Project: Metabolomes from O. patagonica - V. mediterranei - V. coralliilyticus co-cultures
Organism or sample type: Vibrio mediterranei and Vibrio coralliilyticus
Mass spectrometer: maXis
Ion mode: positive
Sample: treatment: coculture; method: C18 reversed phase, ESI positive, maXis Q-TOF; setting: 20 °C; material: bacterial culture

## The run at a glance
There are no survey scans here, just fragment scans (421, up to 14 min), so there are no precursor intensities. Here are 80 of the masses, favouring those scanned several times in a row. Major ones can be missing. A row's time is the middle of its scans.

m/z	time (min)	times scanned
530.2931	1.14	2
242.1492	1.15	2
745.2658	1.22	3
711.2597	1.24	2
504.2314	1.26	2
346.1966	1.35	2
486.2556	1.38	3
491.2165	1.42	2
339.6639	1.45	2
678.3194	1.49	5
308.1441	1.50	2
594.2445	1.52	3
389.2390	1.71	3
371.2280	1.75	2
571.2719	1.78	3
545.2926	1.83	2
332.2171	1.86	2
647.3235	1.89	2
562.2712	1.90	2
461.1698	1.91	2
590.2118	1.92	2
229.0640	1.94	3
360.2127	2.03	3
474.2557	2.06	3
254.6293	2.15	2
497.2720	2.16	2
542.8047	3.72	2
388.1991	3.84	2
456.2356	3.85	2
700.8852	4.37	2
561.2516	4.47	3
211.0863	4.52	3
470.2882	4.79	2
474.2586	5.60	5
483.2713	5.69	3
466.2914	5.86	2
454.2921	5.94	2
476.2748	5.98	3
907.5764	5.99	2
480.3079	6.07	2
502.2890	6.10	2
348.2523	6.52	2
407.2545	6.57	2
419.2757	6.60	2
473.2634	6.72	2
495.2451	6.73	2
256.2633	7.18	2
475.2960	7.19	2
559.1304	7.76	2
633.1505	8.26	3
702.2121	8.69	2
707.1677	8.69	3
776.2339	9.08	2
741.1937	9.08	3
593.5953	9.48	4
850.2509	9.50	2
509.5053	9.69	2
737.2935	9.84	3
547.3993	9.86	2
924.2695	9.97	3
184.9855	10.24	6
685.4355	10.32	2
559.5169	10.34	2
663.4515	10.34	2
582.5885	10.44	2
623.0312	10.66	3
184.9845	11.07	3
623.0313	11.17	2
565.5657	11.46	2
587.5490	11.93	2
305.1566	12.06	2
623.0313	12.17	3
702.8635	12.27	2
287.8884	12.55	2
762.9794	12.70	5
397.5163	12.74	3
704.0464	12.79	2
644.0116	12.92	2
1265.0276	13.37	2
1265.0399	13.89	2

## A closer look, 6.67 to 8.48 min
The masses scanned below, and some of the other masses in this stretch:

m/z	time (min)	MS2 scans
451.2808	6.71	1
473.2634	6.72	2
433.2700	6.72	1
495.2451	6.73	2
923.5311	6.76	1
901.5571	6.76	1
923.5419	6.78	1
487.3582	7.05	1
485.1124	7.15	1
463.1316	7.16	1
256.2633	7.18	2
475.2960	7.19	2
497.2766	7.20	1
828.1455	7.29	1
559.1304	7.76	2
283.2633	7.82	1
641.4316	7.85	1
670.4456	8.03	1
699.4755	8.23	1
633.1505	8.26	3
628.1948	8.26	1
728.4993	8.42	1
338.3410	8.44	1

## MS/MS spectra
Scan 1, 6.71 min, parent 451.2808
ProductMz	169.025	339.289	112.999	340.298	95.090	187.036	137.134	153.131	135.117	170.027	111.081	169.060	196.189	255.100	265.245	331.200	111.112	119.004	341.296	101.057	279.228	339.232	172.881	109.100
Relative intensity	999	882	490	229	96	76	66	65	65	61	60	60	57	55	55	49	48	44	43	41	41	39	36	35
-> The ion is C22H44O7P+. (p = 0.96).
Peak assignments:
  111.081: C7H11O+
  112.999: CH6O4P+
  135.117: C10H15+
  137.134: C10H17+
  187.036: C4H12O6P+
  255.100: C9H20O6P+
  339.289: C21H39O3+

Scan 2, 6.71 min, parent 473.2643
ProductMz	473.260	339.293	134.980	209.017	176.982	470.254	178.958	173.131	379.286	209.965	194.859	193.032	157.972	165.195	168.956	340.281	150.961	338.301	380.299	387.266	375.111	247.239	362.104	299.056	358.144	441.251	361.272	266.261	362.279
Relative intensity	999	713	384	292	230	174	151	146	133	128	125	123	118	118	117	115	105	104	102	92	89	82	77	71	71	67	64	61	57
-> C22H43NaO7P+; most likely C22H43O7P as [M+Na]+. No structure assigned.

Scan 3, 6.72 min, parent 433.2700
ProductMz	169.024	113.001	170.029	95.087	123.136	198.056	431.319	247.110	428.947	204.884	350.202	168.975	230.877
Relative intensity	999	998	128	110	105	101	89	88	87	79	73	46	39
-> The ion is C22H42O6P+. This ion alone may not settle the call.

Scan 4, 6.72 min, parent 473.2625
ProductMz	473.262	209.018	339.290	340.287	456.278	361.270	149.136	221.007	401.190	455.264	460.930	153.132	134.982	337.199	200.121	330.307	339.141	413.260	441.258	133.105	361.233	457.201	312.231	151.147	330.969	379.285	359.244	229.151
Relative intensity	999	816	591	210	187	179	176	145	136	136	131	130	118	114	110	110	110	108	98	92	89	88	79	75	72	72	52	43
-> Best ion formula, uncertain: C22H43NaO7P+. (p = 0.65). Class: Glycerophospholipids.
Chance of each structure for C22H43O7P [M+Na]+:
  CCCCCCCCC=CCCCCCCCC(=O)OCC(O)COP(=O)(O)OC 0.38
  (2-methoxy-3-phosphonooxypropyl) (Z)-octadec-9-enoate, CCCCCCCCC=CCCCCCCCC(=O)OCC(COP(=O)(O)O)OC 0.11
  other 0.51
Peak assignments:
  134.982: CH5NaO4P+
  209.018: C4H11NaO6P+
  361.270: C21H38NaO3+
  379.285: C21H40NaO4+
  473.262: C22H43NaO7P+ (precursor)

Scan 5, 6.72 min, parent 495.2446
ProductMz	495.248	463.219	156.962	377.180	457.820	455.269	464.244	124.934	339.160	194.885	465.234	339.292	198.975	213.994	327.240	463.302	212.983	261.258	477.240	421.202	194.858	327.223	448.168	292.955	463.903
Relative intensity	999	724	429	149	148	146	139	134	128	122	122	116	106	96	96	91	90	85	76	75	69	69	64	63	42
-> Comes out with scan 2, and together they fit one molecule, C22H43O7P, as [M+Na]+ there and [M+2Na-H]+ here. From this scan alone: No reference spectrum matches. No confident formula. Precursor loses CH2O to 465.234, CH4O to 463.219.

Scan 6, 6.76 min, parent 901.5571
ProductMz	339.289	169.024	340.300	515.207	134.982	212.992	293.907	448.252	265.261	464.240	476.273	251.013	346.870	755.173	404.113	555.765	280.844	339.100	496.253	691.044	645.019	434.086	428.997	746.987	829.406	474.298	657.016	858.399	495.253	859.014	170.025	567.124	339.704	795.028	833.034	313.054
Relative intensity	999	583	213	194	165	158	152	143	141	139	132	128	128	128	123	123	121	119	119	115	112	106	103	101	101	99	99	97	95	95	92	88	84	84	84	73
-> Appears at about the same time as scan 2, and the two masses fit one molecule, C22H43O7P, as [M+Na]+ there and [2M+H]+ here. The ion is then C44H87O14P2+.

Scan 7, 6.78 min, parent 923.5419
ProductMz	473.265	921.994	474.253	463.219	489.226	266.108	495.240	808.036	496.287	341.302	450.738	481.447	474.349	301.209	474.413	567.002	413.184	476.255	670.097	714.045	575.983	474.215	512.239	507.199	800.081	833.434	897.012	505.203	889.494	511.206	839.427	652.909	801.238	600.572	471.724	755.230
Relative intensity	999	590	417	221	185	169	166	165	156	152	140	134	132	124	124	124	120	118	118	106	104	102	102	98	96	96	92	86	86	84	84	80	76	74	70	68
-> Comes out with scan 2, and the two masses fit one molecule, C22H43O7P, as [M+Na]+ there and [2M+Na]+ here. So this ion is probably C44H86NaO14P2+.

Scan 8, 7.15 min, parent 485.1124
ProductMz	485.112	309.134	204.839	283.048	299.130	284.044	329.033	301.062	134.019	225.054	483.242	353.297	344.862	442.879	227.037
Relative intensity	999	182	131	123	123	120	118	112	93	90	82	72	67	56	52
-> Best ion formula, uncertain: C23H21F3N2NaO3S+. This ion alone may not settle the call. (p = 0.74).
Peak assignments:
  134.019: C3H4F3NNa+
  485.112: C23H21F3N2NaO3S+ (precursor)

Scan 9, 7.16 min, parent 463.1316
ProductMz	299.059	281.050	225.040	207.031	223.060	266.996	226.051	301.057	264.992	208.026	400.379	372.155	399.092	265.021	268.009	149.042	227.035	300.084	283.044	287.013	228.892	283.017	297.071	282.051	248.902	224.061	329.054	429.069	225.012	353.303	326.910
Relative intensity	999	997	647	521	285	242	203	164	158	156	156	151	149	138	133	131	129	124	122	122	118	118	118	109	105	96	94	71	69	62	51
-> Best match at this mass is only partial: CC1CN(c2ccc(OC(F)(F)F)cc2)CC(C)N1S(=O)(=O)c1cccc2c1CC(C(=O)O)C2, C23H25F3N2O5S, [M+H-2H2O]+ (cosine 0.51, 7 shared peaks). No confident formula.

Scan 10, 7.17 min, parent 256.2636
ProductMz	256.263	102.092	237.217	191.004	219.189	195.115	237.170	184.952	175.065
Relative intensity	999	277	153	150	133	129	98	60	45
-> Best ion formula, uncertain: C16H34NO+.

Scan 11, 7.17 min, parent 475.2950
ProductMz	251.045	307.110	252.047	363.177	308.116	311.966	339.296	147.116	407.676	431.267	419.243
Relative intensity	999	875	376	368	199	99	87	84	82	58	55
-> C28H44O4P+; most likely C28H43O4P as [M+H]+. No structure assigned. (p = 0.86). Class: Organic phosphoric acids and derivatives.
Peak assignments:
  147.116: C11H15+
  251.045: C12H12O4P+
  307.110: C16H20O4P+

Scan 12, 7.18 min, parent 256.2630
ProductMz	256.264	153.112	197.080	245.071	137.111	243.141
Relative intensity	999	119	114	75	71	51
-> Best ion formula, uncertain: C16H34NO+.

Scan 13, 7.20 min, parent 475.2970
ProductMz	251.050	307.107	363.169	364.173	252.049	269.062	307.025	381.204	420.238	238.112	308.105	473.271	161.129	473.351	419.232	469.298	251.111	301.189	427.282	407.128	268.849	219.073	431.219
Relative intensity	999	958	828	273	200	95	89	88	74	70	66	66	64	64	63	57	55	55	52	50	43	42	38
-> Best ion formula, uncertain: C28H44O4P+. A better scan would help confirm this.

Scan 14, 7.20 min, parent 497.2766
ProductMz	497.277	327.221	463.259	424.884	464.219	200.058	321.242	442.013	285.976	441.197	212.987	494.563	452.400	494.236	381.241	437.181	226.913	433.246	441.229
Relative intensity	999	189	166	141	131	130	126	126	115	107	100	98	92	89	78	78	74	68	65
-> Appears at about the same time as scan 11, and together they fit one molecule, C28H43O4P, as [M+H]+ there and [M+Na]+ here. So this ion is probably C28H43NaO4P+.

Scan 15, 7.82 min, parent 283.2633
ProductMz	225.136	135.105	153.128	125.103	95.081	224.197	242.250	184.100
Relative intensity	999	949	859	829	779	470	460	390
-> Best ion formula, uncertain: C18H35O2+. Much of the strong signal is not assigned to this ion.

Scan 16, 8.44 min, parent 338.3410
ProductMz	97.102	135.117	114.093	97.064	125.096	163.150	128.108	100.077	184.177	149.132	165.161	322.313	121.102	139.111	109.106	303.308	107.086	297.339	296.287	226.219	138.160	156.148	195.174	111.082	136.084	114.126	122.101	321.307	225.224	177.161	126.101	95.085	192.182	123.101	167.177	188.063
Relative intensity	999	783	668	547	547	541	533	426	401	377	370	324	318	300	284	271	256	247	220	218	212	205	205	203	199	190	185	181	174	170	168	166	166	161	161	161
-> Probably FA 22:1 amide, C22H43NO, as [M+H]+. (p = 0.71).
Peak assignments:
  95.085: C7H11+
  97.064: C6H9O+
  97.102: C7H13+
  100.077: C5H10NO+
  107.086: C8H11+
  114.093: C6H12NO+
  121.102: C9H13+
  125.096: C8H13O+
  128.108: C7H14NO+
  135.117: C10H15+
  139.111: C9H15O+
  149.132: C11H17+
  195.174: C13H23O+
  322.313: C21H40NO+

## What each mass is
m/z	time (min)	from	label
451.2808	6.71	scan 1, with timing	probably [M+H]+ of the molecule that gives 473.2634 (C22H43O7P)
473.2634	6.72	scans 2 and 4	probably C22H43O7P [M+Na]+
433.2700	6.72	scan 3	probably C22H42O6P+
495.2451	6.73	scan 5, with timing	probably [M+2Na-H]+ of the molecule that gives 473.2634 (C22H43O7P)
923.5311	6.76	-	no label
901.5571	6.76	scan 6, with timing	probably [2M+H]+ of the molecule that gives 473.2634 (C22H43O7P)
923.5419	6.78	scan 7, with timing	probably [2M+Na]+ of the molecule that gives 473.2634 (C22H43O7P)
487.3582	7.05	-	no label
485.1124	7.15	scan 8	tentatively C23H21F3N2NaO3S+
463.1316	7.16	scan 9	no label
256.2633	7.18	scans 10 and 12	tentatively C16H34NO+
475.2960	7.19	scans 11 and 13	probably C28H43O4P [M+H]+
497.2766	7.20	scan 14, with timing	probably [M+Na]+ of the molecule that gives 475.2960 (C28H43O4P)
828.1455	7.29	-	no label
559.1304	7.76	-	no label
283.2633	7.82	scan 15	tentatively C18H35O2+ (the spectrum may be mixed)
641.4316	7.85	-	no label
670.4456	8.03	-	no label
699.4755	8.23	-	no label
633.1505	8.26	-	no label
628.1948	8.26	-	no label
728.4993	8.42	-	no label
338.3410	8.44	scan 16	likely FA 22:1 amide, C22H43NO [M+H]+, usually a lab contaminant

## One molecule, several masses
- At 6.72 min, 5 masses probably come from one molecule, C22H43O7P: 473.2634 [M+Na]+, 451.2808 [M+H]+, 495.2451 [M+2Na-H]+, 901.5571 [2M+H]+ and 923.5419 [2M+Na]+.
- At 7.19 min, 2 masses probably come from one molecule, C28H43O4P: 475.2960 [M+H]+ and 497.2766 [M+Na]+.